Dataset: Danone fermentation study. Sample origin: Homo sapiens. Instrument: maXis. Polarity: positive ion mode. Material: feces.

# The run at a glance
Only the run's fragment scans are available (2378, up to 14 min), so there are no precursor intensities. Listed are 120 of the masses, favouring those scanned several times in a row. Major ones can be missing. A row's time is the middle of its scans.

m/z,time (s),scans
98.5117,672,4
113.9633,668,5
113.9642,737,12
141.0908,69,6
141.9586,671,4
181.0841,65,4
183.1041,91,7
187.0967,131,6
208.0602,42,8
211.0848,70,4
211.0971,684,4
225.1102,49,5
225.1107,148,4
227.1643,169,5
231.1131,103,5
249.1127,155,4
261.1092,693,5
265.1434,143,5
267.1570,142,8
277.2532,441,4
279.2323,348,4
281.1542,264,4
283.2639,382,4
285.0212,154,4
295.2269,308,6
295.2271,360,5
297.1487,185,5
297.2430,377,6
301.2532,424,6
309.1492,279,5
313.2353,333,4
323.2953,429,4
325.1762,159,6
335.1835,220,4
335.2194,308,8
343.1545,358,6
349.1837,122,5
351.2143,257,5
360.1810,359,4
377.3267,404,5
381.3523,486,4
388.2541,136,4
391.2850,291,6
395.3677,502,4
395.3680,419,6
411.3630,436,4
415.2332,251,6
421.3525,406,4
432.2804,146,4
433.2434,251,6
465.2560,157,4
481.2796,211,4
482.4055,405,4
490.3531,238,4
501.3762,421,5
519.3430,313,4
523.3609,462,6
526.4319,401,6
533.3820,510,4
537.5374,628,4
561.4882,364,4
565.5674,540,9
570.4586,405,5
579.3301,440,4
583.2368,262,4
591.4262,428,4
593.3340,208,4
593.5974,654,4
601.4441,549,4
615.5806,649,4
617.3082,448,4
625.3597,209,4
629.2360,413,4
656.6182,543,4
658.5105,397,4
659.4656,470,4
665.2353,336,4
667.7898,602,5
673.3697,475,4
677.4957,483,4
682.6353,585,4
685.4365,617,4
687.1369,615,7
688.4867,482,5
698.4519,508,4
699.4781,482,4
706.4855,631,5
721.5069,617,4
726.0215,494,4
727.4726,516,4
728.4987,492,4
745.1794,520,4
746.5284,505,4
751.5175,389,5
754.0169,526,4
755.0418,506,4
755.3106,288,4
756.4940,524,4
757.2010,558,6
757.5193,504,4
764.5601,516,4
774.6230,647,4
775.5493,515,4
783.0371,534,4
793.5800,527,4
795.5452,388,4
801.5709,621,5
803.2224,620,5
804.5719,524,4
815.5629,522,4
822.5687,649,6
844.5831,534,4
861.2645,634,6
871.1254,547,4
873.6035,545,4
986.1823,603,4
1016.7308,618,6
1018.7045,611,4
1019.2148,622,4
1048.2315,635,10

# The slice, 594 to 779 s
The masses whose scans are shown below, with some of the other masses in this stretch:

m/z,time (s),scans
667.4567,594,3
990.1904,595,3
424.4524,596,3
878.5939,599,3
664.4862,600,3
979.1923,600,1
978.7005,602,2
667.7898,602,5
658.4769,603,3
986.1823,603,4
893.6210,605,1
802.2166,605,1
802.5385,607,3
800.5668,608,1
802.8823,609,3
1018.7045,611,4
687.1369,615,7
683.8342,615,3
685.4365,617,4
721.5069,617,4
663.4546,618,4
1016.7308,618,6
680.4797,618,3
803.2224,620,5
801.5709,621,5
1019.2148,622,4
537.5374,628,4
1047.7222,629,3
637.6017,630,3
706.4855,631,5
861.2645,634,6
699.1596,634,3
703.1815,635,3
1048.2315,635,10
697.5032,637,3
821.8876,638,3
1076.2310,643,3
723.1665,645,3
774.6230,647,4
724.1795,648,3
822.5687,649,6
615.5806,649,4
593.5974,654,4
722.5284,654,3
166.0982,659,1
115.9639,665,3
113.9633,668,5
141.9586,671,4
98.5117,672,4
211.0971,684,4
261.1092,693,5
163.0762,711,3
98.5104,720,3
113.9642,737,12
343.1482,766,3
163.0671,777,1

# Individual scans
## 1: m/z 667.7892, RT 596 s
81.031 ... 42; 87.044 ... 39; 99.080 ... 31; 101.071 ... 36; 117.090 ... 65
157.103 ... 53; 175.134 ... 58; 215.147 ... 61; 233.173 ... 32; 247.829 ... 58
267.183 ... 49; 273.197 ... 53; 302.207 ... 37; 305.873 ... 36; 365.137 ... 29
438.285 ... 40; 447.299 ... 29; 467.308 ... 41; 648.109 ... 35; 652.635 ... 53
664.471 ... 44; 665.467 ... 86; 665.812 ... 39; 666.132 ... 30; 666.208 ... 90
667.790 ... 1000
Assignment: Reads as inorganic or metal-containing ion. This scan alone may not settle the call. (p = 0.78)

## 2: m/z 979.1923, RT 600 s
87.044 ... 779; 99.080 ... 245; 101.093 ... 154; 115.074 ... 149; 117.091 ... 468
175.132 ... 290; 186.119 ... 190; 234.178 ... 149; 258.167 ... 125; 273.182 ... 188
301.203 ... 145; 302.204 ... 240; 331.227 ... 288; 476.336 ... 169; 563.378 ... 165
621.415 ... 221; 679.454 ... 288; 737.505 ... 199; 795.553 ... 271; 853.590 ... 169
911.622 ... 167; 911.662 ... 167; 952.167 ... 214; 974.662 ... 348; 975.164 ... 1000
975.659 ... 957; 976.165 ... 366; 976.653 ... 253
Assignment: Small ions: 117.091 C6H13O2+, 87.044 C4H7O2+. Formula: undetermined. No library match.

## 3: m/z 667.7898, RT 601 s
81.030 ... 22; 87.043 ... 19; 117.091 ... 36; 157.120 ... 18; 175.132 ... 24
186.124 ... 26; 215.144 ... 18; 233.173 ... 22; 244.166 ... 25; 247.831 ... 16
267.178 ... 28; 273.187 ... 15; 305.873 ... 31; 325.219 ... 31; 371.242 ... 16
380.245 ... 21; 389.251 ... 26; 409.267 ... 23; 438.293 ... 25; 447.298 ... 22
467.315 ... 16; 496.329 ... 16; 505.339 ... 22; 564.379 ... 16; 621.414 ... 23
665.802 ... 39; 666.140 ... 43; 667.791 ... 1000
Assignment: Reads as inorganic or metal-containing ion. This scan alone may not settle the call. (p = 0.78)

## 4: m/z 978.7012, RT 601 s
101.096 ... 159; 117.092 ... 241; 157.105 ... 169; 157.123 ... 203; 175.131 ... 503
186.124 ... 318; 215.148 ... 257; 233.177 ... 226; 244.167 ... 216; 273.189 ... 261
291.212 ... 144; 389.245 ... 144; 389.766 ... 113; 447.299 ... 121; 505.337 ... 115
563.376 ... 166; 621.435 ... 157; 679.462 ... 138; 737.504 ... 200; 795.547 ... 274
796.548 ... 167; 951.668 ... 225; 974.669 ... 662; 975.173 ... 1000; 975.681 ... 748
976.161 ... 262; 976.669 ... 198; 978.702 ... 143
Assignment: Small ions: 157.123 C9H17O2+, 101.096 C6H13O+. Formula: undetermined. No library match.

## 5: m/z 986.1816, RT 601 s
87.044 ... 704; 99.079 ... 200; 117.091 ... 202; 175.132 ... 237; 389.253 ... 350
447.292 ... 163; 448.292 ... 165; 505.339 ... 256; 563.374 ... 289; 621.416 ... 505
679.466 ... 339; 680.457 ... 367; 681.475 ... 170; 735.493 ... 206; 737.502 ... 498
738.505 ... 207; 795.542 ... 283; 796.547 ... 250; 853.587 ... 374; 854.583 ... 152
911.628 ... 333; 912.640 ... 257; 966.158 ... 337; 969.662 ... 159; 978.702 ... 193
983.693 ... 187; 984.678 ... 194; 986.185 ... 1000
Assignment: Small ions: 117.091 C6H13O2+, 87.044 C4H7O2+. Formula: undetermined. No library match.

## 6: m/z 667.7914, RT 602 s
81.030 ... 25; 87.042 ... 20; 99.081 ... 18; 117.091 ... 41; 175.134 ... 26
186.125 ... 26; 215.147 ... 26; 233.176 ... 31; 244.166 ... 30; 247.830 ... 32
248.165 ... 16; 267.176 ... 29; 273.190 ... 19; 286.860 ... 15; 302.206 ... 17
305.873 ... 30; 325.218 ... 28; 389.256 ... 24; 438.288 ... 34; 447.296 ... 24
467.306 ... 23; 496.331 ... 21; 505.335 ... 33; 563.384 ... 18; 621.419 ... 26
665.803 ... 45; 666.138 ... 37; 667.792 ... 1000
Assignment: Reads as inorganic or metal-containing ion. This scan alone may not settle the call. (p = 0.78)

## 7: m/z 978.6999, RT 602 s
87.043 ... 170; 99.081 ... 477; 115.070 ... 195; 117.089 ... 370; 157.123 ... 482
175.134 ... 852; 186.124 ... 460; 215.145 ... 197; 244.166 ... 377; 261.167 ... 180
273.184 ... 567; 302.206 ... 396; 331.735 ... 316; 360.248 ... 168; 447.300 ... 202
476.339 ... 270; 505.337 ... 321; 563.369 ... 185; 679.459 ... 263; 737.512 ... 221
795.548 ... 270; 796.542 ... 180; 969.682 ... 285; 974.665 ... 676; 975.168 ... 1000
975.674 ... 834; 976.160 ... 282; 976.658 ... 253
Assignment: Small ions: 99.081 C6H11O+. Formula: undetermined. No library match.

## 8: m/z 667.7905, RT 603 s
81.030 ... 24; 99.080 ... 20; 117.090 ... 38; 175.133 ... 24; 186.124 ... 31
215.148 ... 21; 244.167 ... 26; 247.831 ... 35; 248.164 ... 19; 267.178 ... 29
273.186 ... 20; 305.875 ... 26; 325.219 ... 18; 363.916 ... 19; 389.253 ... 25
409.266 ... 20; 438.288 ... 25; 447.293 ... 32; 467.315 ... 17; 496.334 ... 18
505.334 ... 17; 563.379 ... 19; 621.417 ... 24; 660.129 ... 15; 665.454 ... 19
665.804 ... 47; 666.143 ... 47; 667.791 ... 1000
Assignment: Reads as inorganic or metal-containing ion. This scan alone may not settle the call. (p = 0.78)

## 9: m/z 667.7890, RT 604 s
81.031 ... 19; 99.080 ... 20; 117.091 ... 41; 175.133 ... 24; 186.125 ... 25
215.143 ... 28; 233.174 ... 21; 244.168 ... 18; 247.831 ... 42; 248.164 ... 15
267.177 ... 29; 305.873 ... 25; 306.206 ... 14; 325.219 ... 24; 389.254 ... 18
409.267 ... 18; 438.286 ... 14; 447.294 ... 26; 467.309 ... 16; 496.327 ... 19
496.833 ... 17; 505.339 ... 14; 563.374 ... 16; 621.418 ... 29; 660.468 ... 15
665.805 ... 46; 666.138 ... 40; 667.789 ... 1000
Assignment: Reads as inorganic or metal-containing ion. This scan alone may not settle the call. (p = 0.78)

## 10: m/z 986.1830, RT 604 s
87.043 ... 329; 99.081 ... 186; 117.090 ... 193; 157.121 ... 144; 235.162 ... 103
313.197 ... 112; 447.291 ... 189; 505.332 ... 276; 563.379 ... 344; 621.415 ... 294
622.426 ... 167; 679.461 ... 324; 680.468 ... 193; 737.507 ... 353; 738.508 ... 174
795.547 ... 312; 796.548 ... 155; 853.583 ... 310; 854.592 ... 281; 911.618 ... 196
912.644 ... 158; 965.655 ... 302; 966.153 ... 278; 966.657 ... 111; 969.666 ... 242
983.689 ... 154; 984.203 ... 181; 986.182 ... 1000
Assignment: Small ions: 99.081 C6H11O+, 87.043 C4H7O2+. Formula: undetermined. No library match.

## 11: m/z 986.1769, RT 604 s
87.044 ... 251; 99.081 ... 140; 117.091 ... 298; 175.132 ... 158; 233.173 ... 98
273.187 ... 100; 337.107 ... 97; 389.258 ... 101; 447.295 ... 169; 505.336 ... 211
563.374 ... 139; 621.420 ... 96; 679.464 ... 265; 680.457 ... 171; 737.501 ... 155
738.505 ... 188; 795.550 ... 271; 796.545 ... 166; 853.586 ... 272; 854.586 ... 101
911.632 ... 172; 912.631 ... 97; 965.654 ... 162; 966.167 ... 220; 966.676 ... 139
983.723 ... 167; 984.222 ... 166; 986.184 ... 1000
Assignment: Precursor loses HF to 966.167. Small ions: 117.091 C6H13O2+, 99.081 C6H11O+, 87.044 C4H7O2+. Formula: undetermined. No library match.

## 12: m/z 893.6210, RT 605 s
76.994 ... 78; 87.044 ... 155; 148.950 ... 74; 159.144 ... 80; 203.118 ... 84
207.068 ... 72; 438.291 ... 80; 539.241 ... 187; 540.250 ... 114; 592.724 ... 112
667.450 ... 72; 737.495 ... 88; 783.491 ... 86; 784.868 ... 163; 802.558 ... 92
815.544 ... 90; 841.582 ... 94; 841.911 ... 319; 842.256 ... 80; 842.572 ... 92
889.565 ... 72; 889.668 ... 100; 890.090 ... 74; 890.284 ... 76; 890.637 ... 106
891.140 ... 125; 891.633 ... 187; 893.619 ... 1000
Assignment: Precursor loses C3H9NO2 to 802.558. Small ions: 87.044 C4H7O2+. Formula: undetermined. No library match.

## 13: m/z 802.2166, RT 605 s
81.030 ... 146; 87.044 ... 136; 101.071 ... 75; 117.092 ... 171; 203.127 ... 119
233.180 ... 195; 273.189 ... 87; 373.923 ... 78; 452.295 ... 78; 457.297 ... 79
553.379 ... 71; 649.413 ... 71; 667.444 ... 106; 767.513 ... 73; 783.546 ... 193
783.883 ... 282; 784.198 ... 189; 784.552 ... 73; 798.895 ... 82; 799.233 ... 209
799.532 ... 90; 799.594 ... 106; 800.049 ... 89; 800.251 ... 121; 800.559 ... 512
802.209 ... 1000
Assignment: Small ions: 101.071 C4H9N2O+, 87.044 C4H7O2+. Formula: undetermined. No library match.

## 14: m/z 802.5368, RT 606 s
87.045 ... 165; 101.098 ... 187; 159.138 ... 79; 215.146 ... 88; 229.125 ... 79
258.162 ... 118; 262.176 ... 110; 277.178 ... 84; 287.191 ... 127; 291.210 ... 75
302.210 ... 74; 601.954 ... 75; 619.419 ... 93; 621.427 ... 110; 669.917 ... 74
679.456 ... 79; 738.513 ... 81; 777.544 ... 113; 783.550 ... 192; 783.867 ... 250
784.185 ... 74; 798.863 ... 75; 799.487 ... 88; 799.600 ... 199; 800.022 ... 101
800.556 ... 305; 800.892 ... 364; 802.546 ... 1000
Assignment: Small ions: 159.138 C9H19O2+, 87.045 C4H7O2+. Formula: undetermined. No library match.

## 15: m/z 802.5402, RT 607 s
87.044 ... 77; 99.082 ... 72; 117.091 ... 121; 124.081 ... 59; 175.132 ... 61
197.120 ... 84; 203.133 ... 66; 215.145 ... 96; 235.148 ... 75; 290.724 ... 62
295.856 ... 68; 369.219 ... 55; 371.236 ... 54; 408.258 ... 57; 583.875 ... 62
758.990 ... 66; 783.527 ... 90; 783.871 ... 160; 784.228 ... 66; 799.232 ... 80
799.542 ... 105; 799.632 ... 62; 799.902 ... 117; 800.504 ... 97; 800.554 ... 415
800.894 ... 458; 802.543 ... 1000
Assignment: Small ions: 117.091 C6H13O2+, 87.044 C4H7O2+. Formula: undetermined. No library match.

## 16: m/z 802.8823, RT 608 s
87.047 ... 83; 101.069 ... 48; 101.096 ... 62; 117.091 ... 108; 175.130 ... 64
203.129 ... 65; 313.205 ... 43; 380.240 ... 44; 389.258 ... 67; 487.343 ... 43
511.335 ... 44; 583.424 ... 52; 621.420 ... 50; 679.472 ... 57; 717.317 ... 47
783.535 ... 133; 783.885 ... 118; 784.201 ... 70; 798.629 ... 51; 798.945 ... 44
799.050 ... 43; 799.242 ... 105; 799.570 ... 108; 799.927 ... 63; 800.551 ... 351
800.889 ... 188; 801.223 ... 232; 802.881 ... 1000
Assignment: Small ions: 117.091 C6H13O2+, 101.096 C6H13O+. Formula: undetermined. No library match.

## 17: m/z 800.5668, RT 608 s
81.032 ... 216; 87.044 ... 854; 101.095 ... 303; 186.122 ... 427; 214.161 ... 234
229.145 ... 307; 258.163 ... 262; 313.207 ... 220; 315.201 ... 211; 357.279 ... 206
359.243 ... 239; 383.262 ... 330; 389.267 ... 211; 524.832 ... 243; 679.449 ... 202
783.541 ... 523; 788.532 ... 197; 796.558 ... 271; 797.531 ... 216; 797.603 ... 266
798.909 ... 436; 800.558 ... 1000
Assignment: Precursor loses NH3 to 783.541. Small ions: 87.044 C4H7O2+. Formula: undetermined. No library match.

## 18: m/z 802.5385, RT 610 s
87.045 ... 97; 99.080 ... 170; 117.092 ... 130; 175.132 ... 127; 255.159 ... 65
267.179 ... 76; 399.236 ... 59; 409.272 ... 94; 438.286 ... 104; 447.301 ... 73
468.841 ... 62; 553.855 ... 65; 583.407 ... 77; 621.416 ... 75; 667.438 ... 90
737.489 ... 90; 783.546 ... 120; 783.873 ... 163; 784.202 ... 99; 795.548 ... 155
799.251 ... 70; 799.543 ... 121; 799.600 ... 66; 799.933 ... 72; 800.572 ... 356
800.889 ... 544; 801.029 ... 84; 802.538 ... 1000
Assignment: Small ions: 117.092 C6H13O2+, 99.080 C6H11O+. Formula: undetermined. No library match.

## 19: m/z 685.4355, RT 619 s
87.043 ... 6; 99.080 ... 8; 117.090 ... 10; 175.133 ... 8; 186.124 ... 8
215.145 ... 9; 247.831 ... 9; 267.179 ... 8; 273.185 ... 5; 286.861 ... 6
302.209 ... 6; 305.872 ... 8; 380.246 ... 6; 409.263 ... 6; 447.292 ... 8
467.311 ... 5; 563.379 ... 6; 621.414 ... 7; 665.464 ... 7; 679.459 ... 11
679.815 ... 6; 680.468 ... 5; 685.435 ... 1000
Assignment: Best ion formula, uncertain: C42H63NaO4P+. Another ion of the same compound would help confirm this.

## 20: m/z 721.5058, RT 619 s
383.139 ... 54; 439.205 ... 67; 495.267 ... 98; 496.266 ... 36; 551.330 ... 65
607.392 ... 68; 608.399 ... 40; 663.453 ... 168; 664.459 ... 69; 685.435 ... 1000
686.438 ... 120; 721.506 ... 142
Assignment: Best ion formula, uncertain: C44H70N2O4P+. Another ion of the same compound would help confirm this. Much of the strong signal is not assigned to this ion.

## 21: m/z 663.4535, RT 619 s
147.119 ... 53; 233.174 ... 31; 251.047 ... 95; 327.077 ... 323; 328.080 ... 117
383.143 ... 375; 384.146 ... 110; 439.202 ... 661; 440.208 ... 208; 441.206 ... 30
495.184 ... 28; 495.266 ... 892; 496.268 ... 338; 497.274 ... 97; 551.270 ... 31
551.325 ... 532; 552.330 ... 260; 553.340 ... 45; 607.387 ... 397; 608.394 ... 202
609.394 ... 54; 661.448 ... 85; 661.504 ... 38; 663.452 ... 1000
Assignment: Putatively Tris(2,4-di-tert-butylphenyl)phosphate (C42H63O4P, [M+H]+): CC(C)(C)c1ccc(OP(=O)(Oc2ccc(C(C)(C)C)cc2C(C)(C)C)Oc2ccc(C(C)(C)C)cc2C(C)(C)C)c(C(C)(C)C)c1.
Fragment ions:
- 327.077 = C18H16O4P+
- 439.202 = C26H32O4P+
- 495.266 = C30H40O4P+
- 663.452 = precursor

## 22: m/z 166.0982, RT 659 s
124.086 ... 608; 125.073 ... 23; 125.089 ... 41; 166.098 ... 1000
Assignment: Ion C8H12N3O+, likely [M+H]+ of C8H11N3O; structure open. (p = 1.00).
Possible structures for C8H11N3O [M+H]+ (probability):
- 0.05 N-(4,6-dimethylpyrimidin-2-yl)acetamide, CC(=O)Nc1nc(C)cc(C)n1
- 0.05 N-(2,5-dimethylpyrimidin-4-yl)acetamide, CC(=O)Nc1nc(C)ncc1C (in silico)
- 0.90 other
Fragment ions:
- 124.086 = C6H10N3+
- 166.098 = precursor

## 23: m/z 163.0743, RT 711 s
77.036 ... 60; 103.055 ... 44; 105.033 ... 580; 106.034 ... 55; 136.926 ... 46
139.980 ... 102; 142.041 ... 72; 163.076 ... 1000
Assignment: Ion formula C10H11O2+; adduct and structure open. (p = 0.92).
Possible structures for C10H10O2 [M+H]+ (probability):
- 0.11 Benzoylacetone, CC(=O)CC(=O)c1ccccc1
- 0.11 1-hexa-1,3,5-triynoxybutan-2-ol, C#CC#CC#COCC(O)CC
- 0.11 1-(7-methoxycyclohepta-1,3,4,6-tetraen-1-yl)ethanone, COC1=CC=C=CC=C1C(C)=O
- 0.11 3-methyl-2,4-benzodioxepine, CC1OC=c2ccccc2=CO1
- 0.08 Allyl benzoate, C=CCOC(=O)c1ccccc1
- 0.48 other
Fragment ions:
- 103.055 = C8H7+
- 105.033 = C7H5O+
- 163.076 = precursor

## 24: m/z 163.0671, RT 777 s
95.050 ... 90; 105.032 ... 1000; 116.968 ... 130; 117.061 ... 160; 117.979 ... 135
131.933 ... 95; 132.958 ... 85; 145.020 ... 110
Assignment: Precursor loses CH2O2 to 117.061. Formula: undetermined. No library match.

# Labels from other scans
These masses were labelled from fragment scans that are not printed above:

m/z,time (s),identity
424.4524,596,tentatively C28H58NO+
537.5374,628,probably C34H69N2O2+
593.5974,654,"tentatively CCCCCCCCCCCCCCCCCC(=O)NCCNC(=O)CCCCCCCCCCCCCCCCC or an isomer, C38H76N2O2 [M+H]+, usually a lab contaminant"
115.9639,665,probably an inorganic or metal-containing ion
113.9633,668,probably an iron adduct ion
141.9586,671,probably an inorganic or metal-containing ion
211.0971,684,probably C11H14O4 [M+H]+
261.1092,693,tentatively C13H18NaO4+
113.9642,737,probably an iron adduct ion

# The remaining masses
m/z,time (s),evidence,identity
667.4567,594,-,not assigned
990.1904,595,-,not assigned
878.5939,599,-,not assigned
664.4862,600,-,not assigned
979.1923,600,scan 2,not assigned
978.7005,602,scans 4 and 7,not assigned
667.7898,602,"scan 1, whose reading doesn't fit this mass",not assigned
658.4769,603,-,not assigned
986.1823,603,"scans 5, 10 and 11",not assigned
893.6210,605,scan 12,not assigned
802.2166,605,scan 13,not assigned
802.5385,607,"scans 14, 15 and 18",not assigned
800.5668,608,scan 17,not assigned
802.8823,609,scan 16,not assigned
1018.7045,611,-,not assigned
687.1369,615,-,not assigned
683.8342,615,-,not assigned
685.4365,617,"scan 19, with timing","probably [M+Na]+ of the molecule that gives 663.4546 (putatively Tris(2,4-di-tert-butylphenyl)phosphate), usually a lab contaminant"
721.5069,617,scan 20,tentatively C44H70N2O4P+ (the spectrum may be mixed)
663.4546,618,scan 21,"putatively Tris(2,4-di-tert-butylphenyl)phosphate, C42H63O4P [M+H]+, usually a lab contaminant"
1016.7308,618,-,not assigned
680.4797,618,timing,"probably [M+NH4]+ of the molecule that gives 663.4546 (putatively Tris(2,4-di-tert-butylphenyl)phosphate), usually a lab contaminant"
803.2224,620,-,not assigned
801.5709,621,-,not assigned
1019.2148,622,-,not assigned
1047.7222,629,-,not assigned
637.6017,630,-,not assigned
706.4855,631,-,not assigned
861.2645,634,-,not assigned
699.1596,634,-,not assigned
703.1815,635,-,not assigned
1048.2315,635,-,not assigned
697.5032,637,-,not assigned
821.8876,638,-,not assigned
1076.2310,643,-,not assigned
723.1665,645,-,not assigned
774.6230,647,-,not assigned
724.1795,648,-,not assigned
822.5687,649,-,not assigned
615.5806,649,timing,"probably [M+Na]+ of the molecule that gives 593.5974 (C38H76N2O2), usually a lab contaminant"
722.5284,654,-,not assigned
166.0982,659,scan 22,probably C8H11N3O [M+H]+
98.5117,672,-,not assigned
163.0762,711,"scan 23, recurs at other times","C10H11O2+ (perhaps background, or a peak's tail)"
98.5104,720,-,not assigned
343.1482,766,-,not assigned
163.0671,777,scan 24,not assigned

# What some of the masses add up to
- At 618 s, 3 masses probably come from one molecule, putatively Tris(2,4-di-tert-butylphenyl)phosphate (C42H63O4P), usually a lab contaminant: 663.4546 [M+H]+, 685.4365 [M+Na]+ and 680.4797 [M+NH4]+.
- At 654 s, 2 masses probably come from one molecule, tentatively CCCCCCCCCCCCCCCCCC(=O)NCCNC(=O)CCCCCCCCCCCCCCCCC or an isomer (C38H76N2O2), usually a lab contaminant: 593.5974 [M+H]+ and 615.5806 [M+Na]+.